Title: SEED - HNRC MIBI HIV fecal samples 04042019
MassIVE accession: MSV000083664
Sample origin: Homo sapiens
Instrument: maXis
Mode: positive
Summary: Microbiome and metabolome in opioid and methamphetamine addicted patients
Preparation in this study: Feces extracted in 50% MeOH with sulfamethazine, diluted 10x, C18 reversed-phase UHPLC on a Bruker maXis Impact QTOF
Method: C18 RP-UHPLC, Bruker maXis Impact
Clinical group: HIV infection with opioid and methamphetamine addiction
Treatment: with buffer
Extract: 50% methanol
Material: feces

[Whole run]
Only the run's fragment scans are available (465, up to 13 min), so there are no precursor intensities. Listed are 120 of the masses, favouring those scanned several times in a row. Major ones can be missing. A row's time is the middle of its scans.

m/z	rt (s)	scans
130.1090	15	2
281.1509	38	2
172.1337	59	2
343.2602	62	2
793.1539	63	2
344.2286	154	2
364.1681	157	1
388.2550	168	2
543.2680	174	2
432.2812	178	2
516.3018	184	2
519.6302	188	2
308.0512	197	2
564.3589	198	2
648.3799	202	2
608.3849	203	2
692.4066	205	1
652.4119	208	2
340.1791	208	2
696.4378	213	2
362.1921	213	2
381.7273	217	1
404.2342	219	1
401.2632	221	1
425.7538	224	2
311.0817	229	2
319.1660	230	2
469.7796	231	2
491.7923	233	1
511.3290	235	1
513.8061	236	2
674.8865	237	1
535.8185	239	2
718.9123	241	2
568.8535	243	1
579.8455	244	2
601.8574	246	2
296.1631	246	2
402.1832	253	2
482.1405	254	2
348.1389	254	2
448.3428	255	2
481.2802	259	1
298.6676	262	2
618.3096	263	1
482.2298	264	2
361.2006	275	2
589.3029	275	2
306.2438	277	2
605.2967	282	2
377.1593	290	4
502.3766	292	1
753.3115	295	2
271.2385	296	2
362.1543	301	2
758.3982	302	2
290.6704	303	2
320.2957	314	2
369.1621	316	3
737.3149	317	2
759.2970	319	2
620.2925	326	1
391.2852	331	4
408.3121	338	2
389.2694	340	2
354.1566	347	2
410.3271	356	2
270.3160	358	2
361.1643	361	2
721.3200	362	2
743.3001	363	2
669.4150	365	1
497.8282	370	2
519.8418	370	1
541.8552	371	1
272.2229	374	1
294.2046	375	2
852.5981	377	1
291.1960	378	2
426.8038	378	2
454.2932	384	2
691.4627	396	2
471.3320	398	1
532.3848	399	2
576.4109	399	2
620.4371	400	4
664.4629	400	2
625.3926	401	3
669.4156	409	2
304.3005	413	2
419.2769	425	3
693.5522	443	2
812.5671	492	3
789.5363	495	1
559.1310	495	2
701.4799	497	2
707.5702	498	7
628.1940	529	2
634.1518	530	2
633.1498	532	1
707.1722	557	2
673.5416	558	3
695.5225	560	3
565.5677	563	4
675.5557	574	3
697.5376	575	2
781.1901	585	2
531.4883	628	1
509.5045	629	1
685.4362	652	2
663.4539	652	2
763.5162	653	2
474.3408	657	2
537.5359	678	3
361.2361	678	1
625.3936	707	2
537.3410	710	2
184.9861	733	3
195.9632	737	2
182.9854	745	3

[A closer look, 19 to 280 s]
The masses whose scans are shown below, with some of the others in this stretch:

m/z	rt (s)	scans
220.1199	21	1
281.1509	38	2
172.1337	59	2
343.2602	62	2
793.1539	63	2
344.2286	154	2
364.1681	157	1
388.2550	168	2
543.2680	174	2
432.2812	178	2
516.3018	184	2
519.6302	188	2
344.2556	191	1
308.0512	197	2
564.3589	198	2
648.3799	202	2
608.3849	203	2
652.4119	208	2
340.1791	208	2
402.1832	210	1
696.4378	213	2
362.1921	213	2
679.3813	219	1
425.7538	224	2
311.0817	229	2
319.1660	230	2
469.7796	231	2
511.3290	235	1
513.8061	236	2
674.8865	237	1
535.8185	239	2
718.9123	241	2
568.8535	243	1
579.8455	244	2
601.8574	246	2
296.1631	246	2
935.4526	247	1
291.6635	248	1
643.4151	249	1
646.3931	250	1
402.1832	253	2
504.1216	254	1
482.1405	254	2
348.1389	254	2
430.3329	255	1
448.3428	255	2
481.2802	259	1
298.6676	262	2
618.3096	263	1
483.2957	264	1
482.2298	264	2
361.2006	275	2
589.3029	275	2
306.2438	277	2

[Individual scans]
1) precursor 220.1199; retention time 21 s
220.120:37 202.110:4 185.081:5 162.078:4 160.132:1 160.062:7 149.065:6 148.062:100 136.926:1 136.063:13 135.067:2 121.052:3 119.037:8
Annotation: The ion is C10H14N5O+. Confidence 1.00. Likely class: Imidazopyrimidines.
Fragment ions: 136.063: C5H6N5+ | 148.062: C6H6N5+ | 160.062: C7H6N5+ | 202.110: C10H12N5+ | 220.120: C10H14N5O+ (precursor)

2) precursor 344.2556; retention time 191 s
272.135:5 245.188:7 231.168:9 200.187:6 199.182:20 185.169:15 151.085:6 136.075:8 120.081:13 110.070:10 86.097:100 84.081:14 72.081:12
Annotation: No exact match. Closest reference: H-Leu-Ile-OH, CCC(C)C(NC(=O)C(N)CC(C)C)C(=O)O ([M+H]+ 245.1860), shifted by +99.0684 (+C5H9NO). Ion C17H34N3O4+, neutral C17H33N3O4. The formula is firmer than the structure.
Fragment ions: 72.081: C4H10N+ | 84.081: C5H10N+ | 86.097: C5H12N+ | 120.081: C8H10N+ | 199.182: C11H23N2O+ | 245.188: C12H25N2O3+

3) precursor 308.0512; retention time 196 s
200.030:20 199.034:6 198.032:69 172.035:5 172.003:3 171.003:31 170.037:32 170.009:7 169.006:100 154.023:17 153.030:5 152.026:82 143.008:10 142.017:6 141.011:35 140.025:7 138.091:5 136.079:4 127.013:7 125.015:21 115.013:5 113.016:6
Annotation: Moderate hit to Clopidogrel carboxylic acid, O=C(O)C(c1ccccc1Cl)N1CCc2sccc2C1; C15H14ClNO2S as [M+H]+. The formula is firmer than the structure. Compound class: Carboxylic acids and derivatives.
Fragment ions: 113.016: C6H6Cl+ | 125.015: C7H6Cl+ | 141.011: C7H6ClO+ | 152.026: C8H7ClN+ | 169.006: C8H6ClO2+ | 170.037: C8H9ClNO+ | 198.032: C9H9ClNO2+

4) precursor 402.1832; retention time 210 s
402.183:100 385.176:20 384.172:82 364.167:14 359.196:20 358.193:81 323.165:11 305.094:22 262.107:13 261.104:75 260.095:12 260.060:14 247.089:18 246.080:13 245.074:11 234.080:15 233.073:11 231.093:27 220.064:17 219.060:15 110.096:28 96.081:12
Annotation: Level 2: moxifloxacin | C21H24FN3O4 | [M+H]+ | COc1c(N2CC3CCCNC3C2)c(F)cc2c(=O)c(C(=O)O)cn(C3CC3)c12. Belongs to Quinolines and derivatives.
Fragment ions: 110.096: C7H12N+ | 219.060: C16H8F+ | 231.093: C13H12FN2O+ | 233.073: C12H10FN2O2+ | 246.080: C13H11FN2O2+• | 247.089: C13H12FN2O2+ | 260.060: C13H9FN2O3+• | 260.095: C14H13FN2O2+• | 261.104: C14H14FN2O2+ | 305.094: C15H14FN2O4+ | 358.193: C20H25FN3O2+ | 384.172: C21H23FN3O3+ | 402.183: C21H25FN3O4+ (precursor)

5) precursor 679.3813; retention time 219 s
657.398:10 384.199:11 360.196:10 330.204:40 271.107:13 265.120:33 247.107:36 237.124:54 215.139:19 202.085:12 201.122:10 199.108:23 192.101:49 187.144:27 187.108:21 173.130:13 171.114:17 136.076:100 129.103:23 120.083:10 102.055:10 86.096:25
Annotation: Fragments with one fitting formula: 129.103 C6H13N2O+, 102.055 C4H8NO2+, 86.096 C5H12N+. Often a marker: 86.096 (leucine or isoleucine immonium); isomers are possible. No formula scored well. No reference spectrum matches.

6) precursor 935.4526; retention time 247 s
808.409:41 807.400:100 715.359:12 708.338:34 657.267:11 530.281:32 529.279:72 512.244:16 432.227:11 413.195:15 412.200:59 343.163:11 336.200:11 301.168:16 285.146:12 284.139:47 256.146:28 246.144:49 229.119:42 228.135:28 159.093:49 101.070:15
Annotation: No formula scored well. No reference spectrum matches.

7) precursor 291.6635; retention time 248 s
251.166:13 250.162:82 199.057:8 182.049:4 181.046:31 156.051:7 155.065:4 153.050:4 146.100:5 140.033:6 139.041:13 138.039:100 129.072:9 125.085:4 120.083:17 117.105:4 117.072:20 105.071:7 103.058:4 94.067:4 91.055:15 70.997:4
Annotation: Fragments with one fitting formula: 91.055 C7H7+. No formula scored well. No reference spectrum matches.

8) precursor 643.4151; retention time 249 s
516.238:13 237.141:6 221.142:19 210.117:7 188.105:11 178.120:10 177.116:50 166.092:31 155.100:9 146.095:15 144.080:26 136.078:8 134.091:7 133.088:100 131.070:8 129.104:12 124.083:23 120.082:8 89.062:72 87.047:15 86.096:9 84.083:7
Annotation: Fragments with one fitting formula: 120.082 C8H10N+, 86.096 C5H12N+. No formula scored well. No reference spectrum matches.

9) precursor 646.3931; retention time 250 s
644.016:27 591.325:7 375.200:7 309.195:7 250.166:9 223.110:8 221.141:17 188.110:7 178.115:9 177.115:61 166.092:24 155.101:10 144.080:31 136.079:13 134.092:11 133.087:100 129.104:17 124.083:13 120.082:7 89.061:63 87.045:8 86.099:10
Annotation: Fragments with one fitting formula: 120.082 C8H10N+, 87.045 C4H7O2+. No formula scored well. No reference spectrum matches.

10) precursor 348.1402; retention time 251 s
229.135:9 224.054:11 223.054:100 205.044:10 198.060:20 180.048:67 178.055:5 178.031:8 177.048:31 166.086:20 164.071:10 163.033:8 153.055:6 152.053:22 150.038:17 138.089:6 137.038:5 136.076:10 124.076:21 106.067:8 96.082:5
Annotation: Fragments with one fitting formula: 136.076 C8H10NO+, 124.076 C7H10NO+. No formula scored well. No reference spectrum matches.

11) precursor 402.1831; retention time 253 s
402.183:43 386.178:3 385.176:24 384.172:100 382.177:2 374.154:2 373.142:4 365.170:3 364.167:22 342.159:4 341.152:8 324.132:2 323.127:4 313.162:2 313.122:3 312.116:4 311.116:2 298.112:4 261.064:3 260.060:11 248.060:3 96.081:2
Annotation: C21H24FN3O4, [M+H]+: moxifloxacin or an isomer (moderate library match). COc1c(N2CC3CCCNC3C2)c(F)cc2c(=O)c(C(=O)O)cn(C3CC3)c12. Class: Organoheterocyclic compounds > Quinolines and derivatives.
Fragment ions: 96.081: C6H10N+ | 260.060: C13H9FN2O3+• | 313.162: C20H22FO2+ | 341.152: C19H21N2O4+ | 384.172: C21H23FN3O3+ | 402.183: C21H25FN3O4+ (precursor)

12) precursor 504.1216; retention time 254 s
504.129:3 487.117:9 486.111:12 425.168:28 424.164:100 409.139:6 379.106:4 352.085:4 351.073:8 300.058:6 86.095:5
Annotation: C21H24FN3NaO7S+; most likely C21H24FN3O7S as [M+Na]+. No structure assigned. Confidence 0.82. Likely class: Quinolines and derivatives. This ion alone may not settle the call.
Fragment ions: 424.164: C21H24FN3NaO4+ | 486.111: C21H22FN3NaO6S+

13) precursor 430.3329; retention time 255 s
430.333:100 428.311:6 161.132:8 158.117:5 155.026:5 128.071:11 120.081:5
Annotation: Best ion formula, uncertain: C27H44NO3+. Confidence 0.85.
Fragment ions: 120.081: C8H10N+ | 128.071: C6H10NO2+ | 158.117: C8H16NO2+ | 430.333: C27H44NO3+ (precursor)

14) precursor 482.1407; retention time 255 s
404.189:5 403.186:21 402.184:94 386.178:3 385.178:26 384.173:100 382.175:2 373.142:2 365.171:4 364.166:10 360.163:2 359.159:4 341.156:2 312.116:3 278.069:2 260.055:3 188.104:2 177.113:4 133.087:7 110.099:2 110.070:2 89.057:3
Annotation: Elutes with scan 12, and together they fit one molecule, C21H24FN3O7S, as [M+Na]+ there and [M+H]+ here. The ion is then C21H25FN3O7S+.
Candidates for C21H24FN3O7S [M+H]+, with the chance of each: COc1c(N2CC3CCCN(S(=O)(=O)O)C3C2)c(F)cc2c(=O)c(C(=O)O)cn(C3CC3)c12 (0.50) | COc1c(N2CC3CCCNC3C2)c(F)cc2c(=O)c(C(=O)OS(=O)(=O)O)cn(C3CC3)c12 (0.17) | none of these (0.33)
Fragment ions: 133.087: C6H13O3+ | 364.166: C18H23FN3O4+ | 384.173: C21H23FN3O3+ | 402.184: C21H25FN3O4+

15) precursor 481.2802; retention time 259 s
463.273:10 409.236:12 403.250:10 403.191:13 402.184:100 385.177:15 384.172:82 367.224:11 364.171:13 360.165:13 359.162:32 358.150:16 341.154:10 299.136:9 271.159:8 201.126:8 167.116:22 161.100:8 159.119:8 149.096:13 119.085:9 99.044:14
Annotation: Best ion formula, uncertain: C26H41O8+. A better scan would help confirm this. Some main peaks are unassigned, so the spectrum may be mixed.

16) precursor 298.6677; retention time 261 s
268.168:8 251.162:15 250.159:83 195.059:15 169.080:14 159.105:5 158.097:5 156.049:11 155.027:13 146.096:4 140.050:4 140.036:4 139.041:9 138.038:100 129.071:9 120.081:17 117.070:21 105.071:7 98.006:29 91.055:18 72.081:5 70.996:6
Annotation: Fragments with one fitting formula: 91.055 C7H7+. Often a marker: 91.055 (benzyl or tropylium); isomers are possible. No formula scored well. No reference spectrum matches.

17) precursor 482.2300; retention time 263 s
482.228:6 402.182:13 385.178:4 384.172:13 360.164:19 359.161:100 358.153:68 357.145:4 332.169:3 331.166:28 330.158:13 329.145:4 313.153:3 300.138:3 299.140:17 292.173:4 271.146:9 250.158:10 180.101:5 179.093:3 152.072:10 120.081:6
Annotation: C26H32N3O6+; most likely C26H31N3O6 as [M+H]+. No structure assigned. Confidence 0.76. Likely class: Tetrapyrroles and derivatives.
Fragment ions: 120.081: C8H10N+ | 180.101: C10H14NO2+ | 271.146: C16H19N2O2+ | 299.140: C17H19N2O3+ | 330.158: C18H22N2O4+• | 331.166: C18H23N2O4+ | 357.145: C19H21N2O5+ | 358.153: C19H22N2O5+• | 359.161: C19H23N2O5+ | 384.172: C24H22N3O2+ | 402.182: C24H24N3O3+ | 482.228: C26H32N3O6+ (precursor)

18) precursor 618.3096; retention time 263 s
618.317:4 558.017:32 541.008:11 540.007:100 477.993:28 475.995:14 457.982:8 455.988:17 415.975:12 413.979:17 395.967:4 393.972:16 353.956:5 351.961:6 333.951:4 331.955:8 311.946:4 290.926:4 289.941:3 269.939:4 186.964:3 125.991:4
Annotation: Best ion formula, uncertain: C32H45N5NaO4S+. A better scan would help confirm this. Some main peaks are unassigned, so the spectrum may be mixed.

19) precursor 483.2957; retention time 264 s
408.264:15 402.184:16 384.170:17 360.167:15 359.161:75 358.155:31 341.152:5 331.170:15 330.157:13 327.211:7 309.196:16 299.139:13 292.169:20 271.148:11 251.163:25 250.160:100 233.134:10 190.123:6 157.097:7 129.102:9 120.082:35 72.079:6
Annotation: C27H39N4O4+; most likely C27H38N4O4 as [M+H]+. No structure assigned. Confidence 0.73.
Fragment ions: 120.082: C8H10N+ | 157.097: C7H13N2O2+ | 190.123: C12H16NO+ | 233.134: C18H17+ | 250.160: C18H20N+ | 292.169: C20H22NO+ | 299.139: C17H19N2O3+ | 309.196: C20H25N2O+ | 327.211: C25H27+ | 330.157: C18H22N2O4+• | 341.152: C19H21N2O4+ | 408.264: C25H34N3O2+

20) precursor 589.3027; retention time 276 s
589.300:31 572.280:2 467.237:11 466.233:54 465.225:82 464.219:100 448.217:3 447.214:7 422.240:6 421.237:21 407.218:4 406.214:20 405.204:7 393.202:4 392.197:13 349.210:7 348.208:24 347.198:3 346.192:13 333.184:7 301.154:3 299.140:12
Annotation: C33H41N4O6+; most likely C33H40N4O6 as [M+H]+. No structure assigned. Confidence 0.87. Likely class: Tetrapyrroles and derivatives.
Candidates for C33H40N4O6 [M+H]+, with the chance of each: CC=C1C(=CC2=NC(=Cc3[nH]c(CC4NC(=O)C(CC)=C4C)c(C)c3CCC(=O)O)C(CCC(=O)O)=C2C)NC(=O)C1C (in silico) (0.13) | none of these (0.87)
Fragment ions: 299.140: C17H19N2O3+ | 346.192: C22H24N3O+ | 348.208: C22H26N3O+ | 392.197: C23H26N3O3+ | 405.204: C21H29N2O6+ | 406.214: C24H28N3O3+ | 464.219: C26H30N3O5+ | 465.225: C26H31N3O5+• | 466.233: C26H32N3O5+ | 589.300: C33H41N4O6+ (precursor)

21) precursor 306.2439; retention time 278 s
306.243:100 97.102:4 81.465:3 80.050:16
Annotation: The ion is C19H32NO2+. Confidence 0.98.
Fragment ions: 80.050: C5H6N+ | 97.102: C7H13+ | 306.243: C19H32NO2+ (precursor)

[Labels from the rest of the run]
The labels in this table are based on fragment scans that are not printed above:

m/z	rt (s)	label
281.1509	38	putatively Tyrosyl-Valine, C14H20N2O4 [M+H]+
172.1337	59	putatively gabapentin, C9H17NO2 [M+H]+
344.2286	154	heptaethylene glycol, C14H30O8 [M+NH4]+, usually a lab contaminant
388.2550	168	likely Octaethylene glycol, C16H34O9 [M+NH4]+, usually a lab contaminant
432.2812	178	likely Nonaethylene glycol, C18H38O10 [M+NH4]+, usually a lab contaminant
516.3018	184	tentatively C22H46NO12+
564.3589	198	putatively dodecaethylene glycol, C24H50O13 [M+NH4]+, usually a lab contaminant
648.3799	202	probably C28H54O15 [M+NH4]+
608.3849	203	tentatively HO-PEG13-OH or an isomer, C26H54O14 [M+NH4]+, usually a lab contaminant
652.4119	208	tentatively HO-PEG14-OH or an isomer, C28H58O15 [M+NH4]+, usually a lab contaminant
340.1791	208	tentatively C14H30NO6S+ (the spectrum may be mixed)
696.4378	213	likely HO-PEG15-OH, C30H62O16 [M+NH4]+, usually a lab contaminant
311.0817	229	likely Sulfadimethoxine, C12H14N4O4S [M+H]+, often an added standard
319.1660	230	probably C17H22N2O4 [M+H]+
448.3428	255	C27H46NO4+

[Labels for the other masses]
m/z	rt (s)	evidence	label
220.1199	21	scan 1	C10H14N5O+
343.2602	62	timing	probably [2M+H]+ of the molecule that gives 172.1337 (putatively gabapentin)
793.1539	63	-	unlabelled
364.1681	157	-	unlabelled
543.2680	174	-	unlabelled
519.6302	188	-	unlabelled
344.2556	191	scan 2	probably C17H33N3O4 [M+H]+
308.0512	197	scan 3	tentatively Clopidogrel carboxylic acid or an isomer, C15H14ClNO2S [M+H]+
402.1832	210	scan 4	putatively moxifloxacin, C21H24FN3O4 [M+H]+
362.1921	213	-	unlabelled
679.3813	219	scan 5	unlabelled
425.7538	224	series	likely an ethoxylated polymer, one of a series with steps of C2H4O
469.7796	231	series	likely an ethoxylated polymer, one of a series with steps of C2H4O
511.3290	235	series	likely an ethoxylated polymer, one of a series with steps of C2H4O
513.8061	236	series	likely an ethoxylated polymer, one of a series with steps of C2H4O
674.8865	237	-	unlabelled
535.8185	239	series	likely an ethoxylated polymer, one of a series with steps of C2H4O
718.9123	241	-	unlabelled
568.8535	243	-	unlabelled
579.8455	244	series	likely an ethoxylated polymer, one of a series with steps of C2H4O
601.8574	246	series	likely an ethoxylated polymer, one of a series with steps of C2H4O
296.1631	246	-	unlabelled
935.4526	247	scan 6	unlabelled
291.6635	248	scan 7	unlabelled
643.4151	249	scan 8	unlabelled
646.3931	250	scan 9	unlabelled
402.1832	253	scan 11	tentatively moxifloxacin or an isomer, C21H24FN3O4 [M+H]+
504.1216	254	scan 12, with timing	probably [M+Na]+ of the molecule that gives 482.1405 (C21H24FN3O7S)
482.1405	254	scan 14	probably C21H24FN3O7S [M+H]+
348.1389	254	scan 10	unlabelled
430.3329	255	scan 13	tentatively C27H44NO3+
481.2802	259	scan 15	tentatively C26H41O8+ (the spectrum may be mixed)
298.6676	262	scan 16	unlabelled
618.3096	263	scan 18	tentatively C32H45N5NaO4S+ (the spectrum may be mixed)
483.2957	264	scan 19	probably C27H38N4O4 [M+H]+
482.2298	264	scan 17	probably C26H31N3O6 [M+H]+
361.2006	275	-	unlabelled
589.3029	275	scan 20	probably C33H40N4O6 [M+H]+
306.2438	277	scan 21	C19H32NO2+

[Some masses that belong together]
- At 59 s, 2 masses probably come from one molecule, putatively gabapentin (C9H17NO2): 172.1337 [M+H]+ and 343.2602 [2M+H]+.
- At 254 s, 2 masses probably come from one molecule, C21H24FN3O7S: 482.1405 [M+H]+ and 504.1216 [M+Na]+.